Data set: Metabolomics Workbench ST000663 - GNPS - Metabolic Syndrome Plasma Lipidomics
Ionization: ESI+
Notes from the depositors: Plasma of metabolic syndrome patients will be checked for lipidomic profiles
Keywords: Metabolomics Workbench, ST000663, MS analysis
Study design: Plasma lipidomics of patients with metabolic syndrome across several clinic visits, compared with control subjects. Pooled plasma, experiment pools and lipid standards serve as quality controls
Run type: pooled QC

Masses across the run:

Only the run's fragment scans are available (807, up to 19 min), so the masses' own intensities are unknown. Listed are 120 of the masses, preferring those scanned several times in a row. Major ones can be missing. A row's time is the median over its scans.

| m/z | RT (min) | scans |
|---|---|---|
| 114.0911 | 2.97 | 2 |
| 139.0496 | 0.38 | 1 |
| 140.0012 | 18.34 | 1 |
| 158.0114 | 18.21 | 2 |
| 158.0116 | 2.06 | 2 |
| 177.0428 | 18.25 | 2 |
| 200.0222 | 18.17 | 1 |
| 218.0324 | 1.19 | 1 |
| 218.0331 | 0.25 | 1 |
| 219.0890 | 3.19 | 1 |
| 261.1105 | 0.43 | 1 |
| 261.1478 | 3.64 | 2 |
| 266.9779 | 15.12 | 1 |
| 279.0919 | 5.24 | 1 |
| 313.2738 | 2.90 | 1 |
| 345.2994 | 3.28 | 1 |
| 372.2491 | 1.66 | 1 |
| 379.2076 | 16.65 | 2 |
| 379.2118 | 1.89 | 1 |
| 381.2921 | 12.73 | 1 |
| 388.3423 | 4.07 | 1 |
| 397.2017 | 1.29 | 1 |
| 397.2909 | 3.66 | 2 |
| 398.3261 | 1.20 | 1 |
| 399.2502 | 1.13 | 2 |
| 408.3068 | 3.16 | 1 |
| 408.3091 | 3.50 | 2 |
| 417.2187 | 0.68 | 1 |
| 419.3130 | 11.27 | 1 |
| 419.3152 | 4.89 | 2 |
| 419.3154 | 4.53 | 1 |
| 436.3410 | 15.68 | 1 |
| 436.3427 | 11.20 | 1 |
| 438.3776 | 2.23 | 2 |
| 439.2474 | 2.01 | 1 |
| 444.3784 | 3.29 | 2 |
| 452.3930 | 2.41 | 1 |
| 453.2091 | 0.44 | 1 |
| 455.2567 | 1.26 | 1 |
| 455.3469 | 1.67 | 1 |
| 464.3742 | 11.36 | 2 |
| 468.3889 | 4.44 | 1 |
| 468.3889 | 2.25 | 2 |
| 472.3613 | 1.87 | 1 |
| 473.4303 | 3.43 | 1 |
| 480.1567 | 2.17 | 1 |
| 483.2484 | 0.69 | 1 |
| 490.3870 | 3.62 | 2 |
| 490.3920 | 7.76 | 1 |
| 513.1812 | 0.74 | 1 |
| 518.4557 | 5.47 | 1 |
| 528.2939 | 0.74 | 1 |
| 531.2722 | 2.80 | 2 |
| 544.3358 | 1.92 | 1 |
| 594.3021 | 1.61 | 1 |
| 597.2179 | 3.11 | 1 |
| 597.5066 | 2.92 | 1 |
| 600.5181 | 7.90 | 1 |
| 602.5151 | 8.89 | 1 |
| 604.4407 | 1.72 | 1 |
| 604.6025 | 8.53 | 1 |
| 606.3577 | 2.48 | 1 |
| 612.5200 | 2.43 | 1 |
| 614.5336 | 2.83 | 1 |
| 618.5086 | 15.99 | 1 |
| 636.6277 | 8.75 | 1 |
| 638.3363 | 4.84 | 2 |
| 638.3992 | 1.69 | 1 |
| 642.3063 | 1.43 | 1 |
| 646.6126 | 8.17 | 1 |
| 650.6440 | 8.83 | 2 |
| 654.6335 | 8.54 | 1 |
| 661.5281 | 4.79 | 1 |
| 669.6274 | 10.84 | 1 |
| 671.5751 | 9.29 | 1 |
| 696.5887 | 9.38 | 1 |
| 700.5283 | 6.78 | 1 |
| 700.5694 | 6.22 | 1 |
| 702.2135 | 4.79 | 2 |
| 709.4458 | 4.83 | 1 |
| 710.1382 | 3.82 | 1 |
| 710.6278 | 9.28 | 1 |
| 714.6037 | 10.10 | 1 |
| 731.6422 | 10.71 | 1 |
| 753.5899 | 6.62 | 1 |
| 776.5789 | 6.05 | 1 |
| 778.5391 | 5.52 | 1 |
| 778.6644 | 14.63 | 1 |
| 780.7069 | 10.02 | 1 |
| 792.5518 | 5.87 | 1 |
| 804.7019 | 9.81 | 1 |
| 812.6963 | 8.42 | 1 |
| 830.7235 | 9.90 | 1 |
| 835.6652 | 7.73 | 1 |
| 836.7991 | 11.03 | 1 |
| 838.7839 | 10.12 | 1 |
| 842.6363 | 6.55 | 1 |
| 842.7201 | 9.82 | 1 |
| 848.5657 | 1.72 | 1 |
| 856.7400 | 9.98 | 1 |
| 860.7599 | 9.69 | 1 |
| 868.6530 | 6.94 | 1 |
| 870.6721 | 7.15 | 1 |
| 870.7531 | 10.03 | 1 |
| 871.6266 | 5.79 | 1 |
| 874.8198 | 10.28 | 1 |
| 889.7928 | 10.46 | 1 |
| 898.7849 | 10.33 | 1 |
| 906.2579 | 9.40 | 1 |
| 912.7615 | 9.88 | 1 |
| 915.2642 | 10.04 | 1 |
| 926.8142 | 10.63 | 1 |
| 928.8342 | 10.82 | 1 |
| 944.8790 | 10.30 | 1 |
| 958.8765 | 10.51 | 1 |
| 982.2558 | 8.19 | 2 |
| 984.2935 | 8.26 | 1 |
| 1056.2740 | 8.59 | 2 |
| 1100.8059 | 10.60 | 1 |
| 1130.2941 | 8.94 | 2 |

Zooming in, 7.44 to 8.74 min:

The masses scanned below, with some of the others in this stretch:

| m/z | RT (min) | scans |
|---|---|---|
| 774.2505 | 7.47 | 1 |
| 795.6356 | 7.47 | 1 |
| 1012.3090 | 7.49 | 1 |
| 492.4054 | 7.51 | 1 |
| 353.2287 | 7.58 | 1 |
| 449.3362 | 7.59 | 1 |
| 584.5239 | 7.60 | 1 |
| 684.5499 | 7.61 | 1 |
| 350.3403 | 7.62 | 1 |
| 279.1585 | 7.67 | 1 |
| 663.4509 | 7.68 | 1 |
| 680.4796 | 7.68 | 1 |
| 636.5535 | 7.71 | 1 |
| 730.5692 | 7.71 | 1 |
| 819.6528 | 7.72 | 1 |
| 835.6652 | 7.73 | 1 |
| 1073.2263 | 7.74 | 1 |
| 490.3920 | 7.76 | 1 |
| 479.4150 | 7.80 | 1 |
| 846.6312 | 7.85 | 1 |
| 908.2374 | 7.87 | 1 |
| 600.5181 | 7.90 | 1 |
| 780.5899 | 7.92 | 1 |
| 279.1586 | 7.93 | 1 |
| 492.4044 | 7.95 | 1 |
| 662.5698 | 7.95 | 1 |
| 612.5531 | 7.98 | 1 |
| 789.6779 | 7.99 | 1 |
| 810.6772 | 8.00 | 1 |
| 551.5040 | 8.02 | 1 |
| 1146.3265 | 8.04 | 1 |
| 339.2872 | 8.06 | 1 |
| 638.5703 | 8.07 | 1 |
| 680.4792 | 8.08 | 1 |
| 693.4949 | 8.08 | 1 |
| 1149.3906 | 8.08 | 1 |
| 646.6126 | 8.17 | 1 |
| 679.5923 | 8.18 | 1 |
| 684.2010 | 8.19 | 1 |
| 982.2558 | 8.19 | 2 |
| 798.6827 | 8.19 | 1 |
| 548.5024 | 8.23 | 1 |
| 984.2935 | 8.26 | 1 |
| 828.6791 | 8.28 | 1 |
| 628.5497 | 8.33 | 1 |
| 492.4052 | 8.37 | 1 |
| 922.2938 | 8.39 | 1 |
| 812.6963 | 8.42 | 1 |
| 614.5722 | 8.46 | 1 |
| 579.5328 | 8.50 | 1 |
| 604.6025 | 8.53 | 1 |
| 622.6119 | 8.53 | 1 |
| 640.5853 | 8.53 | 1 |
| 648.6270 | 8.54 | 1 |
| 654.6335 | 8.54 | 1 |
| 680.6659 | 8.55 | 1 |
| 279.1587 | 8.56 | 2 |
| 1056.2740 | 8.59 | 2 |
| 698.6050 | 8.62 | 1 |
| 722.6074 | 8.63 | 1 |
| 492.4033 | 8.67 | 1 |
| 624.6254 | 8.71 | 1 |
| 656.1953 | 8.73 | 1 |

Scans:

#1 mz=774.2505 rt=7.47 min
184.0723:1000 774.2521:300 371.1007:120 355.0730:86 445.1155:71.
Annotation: Likely siloxane background ion. This scan alone may not settle the call. Estimated probability 0.93.

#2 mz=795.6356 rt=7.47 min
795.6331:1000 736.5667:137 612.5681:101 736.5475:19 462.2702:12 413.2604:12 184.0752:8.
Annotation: Ion formula C44H89N2NaO6P+; adduct and structure open. This scan alone may not settle the call.

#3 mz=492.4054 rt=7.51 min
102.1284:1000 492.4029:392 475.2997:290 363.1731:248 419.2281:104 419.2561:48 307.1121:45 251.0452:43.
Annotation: Small ions: 102.1284 C6H16N+. Ranked ion formulas (unconfirmed): C30H54NO4+ 0.11.

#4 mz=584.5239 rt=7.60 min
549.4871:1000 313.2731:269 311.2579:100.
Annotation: Level 3: DG 16:0_16:1 | C35H66O5 | [M+NH4]+. Double-bond positions are not determined.
Fragment ions: 549.4871 C35H65O4+ loss of H2O + NH3 | 313.2731 C19H37O3+ | 311.2579 C19H35O3+

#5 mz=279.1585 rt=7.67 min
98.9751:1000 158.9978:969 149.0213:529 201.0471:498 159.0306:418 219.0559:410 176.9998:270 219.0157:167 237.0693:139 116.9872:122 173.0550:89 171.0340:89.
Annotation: Probably not a sample metabolite as such: calcium adduct ion, CaC10H27N2O4+. Estimated probability 0.73.

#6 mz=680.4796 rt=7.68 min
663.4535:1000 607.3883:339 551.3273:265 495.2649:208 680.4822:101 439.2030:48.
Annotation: Likely Tris(2,4-di-tert-butylphenyl)phosphate, CC(C)(C)c1ccc(OP(=O)(Oc2ccc(C(C)(C)C)cc2C(C)(C)C)Oc2ccc(C(C)(C)C)cc2C(C)(C)C)c(C(C)(C)C)c1 or a close isomer (C42H63O4P, [M+NH4]+). Estimated probability 0.78. Likely class: Organic phosphoric acids and derivatives.
Possible structures for C42H63O4P [M+NH4]+ (probability): Tris(2,4-di-tert-butylphenyl)phosphate, CC(C)(C)c1ccc(OP(=O)(Oc2ccc(C(C)(C)C)cc2C(C)(C)C)Oc2ccc(C(C)(C)C)cc2C(C)(C)C)c(C(C)(C)C)c1 (39%) | tris(3,5-ditert-butylphenyl) phosphate, CC(C)(C)c1cc(OP(=O)(Oc2cc(C(C)(C)C)cc(C(C)(C)C)c2)Oc2cc(C(C)(C)C)cc(C(C)(C)C)c2)cc(C(C)(C)C)c1 (4%) | other (57%)
Fragment ions: 680.4822 C42H67NO4P+ (precursor) | 663.4535 C42H64O4P+ loss of NH3 | 607.3883 C38H56O4P+ loss of C4H11N | 551.3273 C34H48O4P+ | 495.2649 C30H40O4P+ | 439.2030 C26H32O4P+

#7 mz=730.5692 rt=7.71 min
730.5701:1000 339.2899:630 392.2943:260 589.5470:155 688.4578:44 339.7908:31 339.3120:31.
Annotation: A weak lead: PE O-36:2, C41H80NO7P, [M+H]+. Estimated probability 0.54.
Fragment ions: 730.5701 C41H81NO7P+ (precursor) | 392.2943 C27H38NO+ | 339.2899 C21H39O3+

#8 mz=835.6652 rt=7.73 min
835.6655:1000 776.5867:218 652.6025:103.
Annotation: Best ion formula, uncertain: C47H93N2NaO6P+.

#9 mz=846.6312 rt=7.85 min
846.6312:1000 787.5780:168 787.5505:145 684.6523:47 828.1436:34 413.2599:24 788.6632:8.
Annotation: Best ion formula, uncertain: C48H90NNaO7P+. This scan alone may not settle the call.

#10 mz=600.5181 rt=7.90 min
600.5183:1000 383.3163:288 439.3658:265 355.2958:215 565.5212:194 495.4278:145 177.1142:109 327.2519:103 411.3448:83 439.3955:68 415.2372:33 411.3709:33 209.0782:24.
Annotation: Best ion formula, uncertain: C35H70NO6+. Estimated probability 0.77. Likely class: Glycerolipids.
Fragment ions: 600.5183 C35H70NO6+ (precursor) | 411.3448 C25H47O4+ | 383.3163 C23H43O4+ | 327.2519 C19H35O4+

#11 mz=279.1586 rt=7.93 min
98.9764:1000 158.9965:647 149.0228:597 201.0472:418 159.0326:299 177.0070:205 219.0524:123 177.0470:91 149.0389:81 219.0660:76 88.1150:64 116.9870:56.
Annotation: Probably not a sample metabolite as such: calcium adduct ion, CaC10H27N2O4+. Estimated probability 0.73.

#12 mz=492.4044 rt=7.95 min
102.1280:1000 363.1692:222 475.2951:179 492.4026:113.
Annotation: Small ions: 102.1280 C6H16N+. Ranked ion formulas (unconfirmed): C30H54NO4+ 0.37.

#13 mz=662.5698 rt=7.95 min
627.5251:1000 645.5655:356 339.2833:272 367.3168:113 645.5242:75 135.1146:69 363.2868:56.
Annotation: Ion formula C41H76NO5+; adduct and structure open.

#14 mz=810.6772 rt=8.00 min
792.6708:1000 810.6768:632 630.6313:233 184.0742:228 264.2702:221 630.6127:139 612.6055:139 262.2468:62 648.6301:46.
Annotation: A weak lead: HexCer 42:2;O2, C48H91NO8, [M+H]+. Estimated probability 0.53.
Fragment ions: 810.6768 C48H92NO8+ (precursor) | 792.6708 C48H90NO7+ loss of H2O | 648.6301 C42H82NO3+ | 612.6055 C42H78NO+

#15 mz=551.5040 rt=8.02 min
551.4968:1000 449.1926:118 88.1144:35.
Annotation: Best ion formula, uncertain: C35H67O4+. This scan alone may not settle the call.

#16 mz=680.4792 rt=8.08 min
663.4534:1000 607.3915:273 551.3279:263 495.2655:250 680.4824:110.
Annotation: Likely Tris(2,4-di-tert-butylphenyl)phosphate, CC(C)(C)c1ccc(OP(=O)(Oc2ccc(C(C)(C)C)cc2C(C)(C)C)Oc2ccc(C(C)(C)C)cc2C(C)(C)C)c(C(C)(C)C)c1 or a close isomer (C42H63O4P, [M+NH4]+). Estimated probability 0.78. Likely class: Organic phosphoric acids and derivatives.
Possible structures for C42H63O4P [M+NH4]+ (probability): Tris(2,4-di-tert-butylphenyl)phosphate, CC(C)(C)c1ccc(OP(=O)(Oc2ccc(C(C)(C)C)cc2C(C)(C)C)Oc2ccc(C(C)(C)C)cc2C(C)(C)C)c(C(C)(C)C)c1 (39%) | tris(3,5-ditert-butylphenyl) phosphate, CC(C)(C)c1cc(OP(=O)(Oc2cc(C(C)(C)C)cc(C(C)(C)C)c2)Oc2cc(C(C)(C)C)cc(C(C)(C)C)c2)cc(C(C)(C)C)c1 (4%) | other (57%)
Fragment ions: 680.4824 C42H67NO4P+ (precursor) | 663.4534 C42H64O4P+ loss of NH3 | 607.3915 C38H56O4P+ loss of C4H11N | 551.3279 C34H48O4P+ | 495.2655 C30H40O4P+

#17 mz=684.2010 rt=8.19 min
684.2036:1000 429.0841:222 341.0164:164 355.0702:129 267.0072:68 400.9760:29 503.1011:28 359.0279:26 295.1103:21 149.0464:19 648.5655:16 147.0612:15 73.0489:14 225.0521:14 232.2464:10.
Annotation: Likely siloxane background ion. Estimated probability 0.95.

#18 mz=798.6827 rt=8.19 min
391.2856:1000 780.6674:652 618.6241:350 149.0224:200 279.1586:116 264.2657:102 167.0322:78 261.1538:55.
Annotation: Ion C47H92NO8+, likely [M+H]+ of C47H91NO8; structure open. Estimated probability 0.98.
Fragment ions: 780.6674 C47H90NO7+ loss of H2O | 391.2856 C24H39O4+ | 279.1586 C16H23O4+ | 149.0224 C8H5O3+

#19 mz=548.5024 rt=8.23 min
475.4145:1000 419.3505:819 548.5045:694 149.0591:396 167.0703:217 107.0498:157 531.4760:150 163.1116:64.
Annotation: Tentatively Irganox 1076, CCCCCCCCCCCCCCCCCCOC(=O)CCc1cc(C(C)(C)C)c(O)c(C(C)(C)C)c1 or a related isomer (C35H62O3, [M+NH4]+). Estimated probability 0.62. Likely class: Fatty Acyls.
Fragment ions: 548.5045 C35H66NO3+ (precursor) | 531.4760 C35H63O3+ loss of NH3 | 475.4145 C31H55O3+ loss of C4H11N | 419.3505 C27H47O3+ | 167.0703 C9H11O3+ | 163.1116 C11H15O+ | 149.0591 C9H9O2+ | 107.0498 C7H7O+

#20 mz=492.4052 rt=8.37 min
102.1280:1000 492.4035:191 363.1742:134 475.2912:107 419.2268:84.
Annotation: Small ions: 102.1280 C6H16N+. Ranked ion formulas (unconfirmed): C30H54NO4+ 0.27.

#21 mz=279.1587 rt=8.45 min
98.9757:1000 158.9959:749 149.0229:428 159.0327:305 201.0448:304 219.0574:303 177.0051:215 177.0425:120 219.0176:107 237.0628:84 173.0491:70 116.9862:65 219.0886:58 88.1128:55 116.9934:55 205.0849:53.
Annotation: Probably not a sample metabolite as such: calcium adduct ion, CaC10H27N2O4+. Estimated probability 0.73.

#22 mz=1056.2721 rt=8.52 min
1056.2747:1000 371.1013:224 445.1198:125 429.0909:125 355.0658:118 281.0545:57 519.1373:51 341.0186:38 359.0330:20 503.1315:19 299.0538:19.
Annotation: Likely siloxane background ion. Estimated probability 0.95.

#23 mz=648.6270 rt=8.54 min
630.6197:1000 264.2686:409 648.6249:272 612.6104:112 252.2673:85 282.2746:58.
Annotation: A weak lead: Cer 42:2;O2, C42H81NO3, [M+H]+. Estimated probability 0.55.
Fragment ions: 648.6249 C42H82NO3+ (precursor) | 630.6197 C42H80NO2+ loss of H2O | 612.6104 C42H78NO+ loss of 2 H2O | 264.2686 C18H34N+ | 252.2673 C17H34N+

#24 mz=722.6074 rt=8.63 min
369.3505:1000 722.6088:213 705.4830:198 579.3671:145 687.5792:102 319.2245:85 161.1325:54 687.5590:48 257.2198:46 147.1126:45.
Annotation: A weak lead: CE 20:4;O2, C47H76O4, [M+NH4]+. This scan alone may not settle the call. Estimated probability 0.52.
Fragment ions: 722.6088 C47H80NO4+ (precursor) | 369.3505 C27H45+ | 319.2245 C20H31O3+ | 161.1325 C12H17+

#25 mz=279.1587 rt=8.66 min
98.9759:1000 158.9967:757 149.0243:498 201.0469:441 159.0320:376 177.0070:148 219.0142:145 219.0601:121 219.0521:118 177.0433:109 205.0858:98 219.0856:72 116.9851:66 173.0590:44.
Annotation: Probably not a sample metabolite as such: calcium adduct ion, CaC10H27N2O4+. Estimated probability 0.73.

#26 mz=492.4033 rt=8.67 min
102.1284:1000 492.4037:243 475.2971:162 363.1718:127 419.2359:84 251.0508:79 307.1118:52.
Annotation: Small ions: 102.1284 C6H16N+. Ranked ion formulas (unconfirmed): C30H54NO4+ 0.27.

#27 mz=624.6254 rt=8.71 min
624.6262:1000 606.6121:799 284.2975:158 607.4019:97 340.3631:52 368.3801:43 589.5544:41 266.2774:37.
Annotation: Best ion formula, uncertain: C40H82NO3+. This scan alone may not settle the call.

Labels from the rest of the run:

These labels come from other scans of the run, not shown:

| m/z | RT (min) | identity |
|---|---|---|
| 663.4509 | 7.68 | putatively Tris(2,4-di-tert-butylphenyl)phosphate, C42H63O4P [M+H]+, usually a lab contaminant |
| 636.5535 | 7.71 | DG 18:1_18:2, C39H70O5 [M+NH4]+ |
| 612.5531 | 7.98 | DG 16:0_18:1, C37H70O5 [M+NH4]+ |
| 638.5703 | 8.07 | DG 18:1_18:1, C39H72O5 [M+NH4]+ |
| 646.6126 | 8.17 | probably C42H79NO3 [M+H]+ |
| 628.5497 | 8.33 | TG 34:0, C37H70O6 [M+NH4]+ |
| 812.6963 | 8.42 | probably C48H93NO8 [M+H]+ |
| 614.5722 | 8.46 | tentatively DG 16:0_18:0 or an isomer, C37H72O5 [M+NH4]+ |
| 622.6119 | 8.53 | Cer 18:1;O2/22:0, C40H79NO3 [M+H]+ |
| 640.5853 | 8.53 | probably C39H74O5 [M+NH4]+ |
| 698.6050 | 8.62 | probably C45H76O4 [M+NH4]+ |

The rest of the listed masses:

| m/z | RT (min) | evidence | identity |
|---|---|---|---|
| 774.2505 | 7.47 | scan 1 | probably a siloxane background ion |
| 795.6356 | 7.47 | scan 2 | probably C44H89N2NaO6P+ |
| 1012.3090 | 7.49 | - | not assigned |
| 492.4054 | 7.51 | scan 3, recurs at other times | not assigned (perhaps background, or a peak's tail) |
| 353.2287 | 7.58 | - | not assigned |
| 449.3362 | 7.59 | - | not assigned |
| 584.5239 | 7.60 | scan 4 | DG 16:0_16:1, C35H66O5 [M+NH4]+ |
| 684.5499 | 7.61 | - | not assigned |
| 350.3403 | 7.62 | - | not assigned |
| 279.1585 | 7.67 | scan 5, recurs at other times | probably a calcium adduct ion (perhaps background, or a peak's tail) |
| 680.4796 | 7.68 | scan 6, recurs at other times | likely Tris(2,4-di-tert-butylphenyl)phosphate or an isomer, C42H63O4P [M+NH4]+, usually a lab contaminant (perhaps background, or a peak's tail) |
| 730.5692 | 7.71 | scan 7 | tentatively PE O-36:2, C41H80NO7P [M+H]+ |
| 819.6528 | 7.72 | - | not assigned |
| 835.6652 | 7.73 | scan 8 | tentatively C47H93N2NaO6P+ |
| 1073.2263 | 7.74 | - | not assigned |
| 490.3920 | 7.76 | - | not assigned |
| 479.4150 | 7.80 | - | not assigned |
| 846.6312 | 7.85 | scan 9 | tentatively C48H90NNaO7P+ |
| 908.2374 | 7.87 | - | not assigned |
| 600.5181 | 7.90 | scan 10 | tentatively C35H70NO6+ |
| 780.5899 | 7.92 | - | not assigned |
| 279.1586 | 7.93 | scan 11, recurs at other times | probably a calcium adduct ion (perhaps background, or a peak's tail) |
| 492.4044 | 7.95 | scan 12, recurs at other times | not assigned (perhaps background, or a peak's tail) |
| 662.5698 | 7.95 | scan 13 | probably C41H76NO5+ |
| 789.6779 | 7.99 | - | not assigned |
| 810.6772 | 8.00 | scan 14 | tentatively HexCer 42:2;O2, C48H91NO8 [M+H]+ |
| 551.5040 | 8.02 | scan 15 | tentatively C35H67O4+ |
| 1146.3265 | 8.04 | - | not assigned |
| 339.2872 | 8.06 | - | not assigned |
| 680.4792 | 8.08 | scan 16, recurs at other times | likely Tris(2,4-di-tert-butylphenyl)phosphate or an isomer, C42H63O4P [M+NH4]+, usually a lab contaminant (perhaps background, or a peak's tail) |
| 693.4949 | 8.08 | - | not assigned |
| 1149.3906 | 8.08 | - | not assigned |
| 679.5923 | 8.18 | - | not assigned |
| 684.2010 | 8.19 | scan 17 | probably a siloxane background ion |
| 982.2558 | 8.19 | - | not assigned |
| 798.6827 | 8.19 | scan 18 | probably C47H91NO8 [M+H]+ |
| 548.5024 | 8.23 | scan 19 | tentatively Irganox 1076 or an isomer, C35H62O3 [M+NH4]+, usually a lab contaminant |
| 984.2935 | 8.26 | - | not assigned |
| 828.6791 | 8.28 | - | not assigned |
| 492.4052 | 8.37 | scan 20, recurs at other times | not assigned (perhaps background, or a peak's tail) |
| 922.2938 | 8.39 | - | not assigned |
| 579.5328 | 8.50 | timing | probably [M+H-H2O]+ of the molecule that gives 614.5722 (tentatively DG 16:0_18:0 or an isomer) |
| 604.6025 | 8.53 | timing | probably [M+H-H2O]+ of the molecule that gives 622.6119 (Cer 18:1;O2/22:0) |
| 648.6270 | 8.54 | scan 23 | tentatively Cer 42:2;O2, C42H81NO3 [M+H]+ |
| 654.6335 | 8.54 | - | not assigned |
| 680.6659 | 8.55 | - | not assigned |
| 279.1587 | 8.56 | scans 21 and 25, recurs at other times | probably a calcium adduct ion (perhaps background, or a peak's tail) |
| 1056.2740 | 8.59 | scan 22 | probably a siloxane background ion |
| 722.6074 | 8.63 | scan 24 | tentatively CE 20:4;O2, C47H76O4 [M+NH4]+ |
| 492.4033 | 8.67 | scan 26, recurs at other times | not assigned (perhaps background, or a peak's tail) |
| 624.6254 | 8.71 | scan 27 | tentatively C40H82NO3+ |
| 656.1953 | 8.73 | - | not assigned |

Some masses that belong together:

- At 8.46 min, 2 masses probably come from one molecule, tentatively DG 16:0_18:0 or an isomer (C37H72O5): 614.5722 [M+NH4]+ and 579.5328 [M+H-H2O]+.
- At 8.53 min, 2 masses probably come from one molecule, Cer 18:1;O2/22:0 (C40H79NO3): 622.6119 [M+H]+ and 604.6025 [M+H-H2O]+.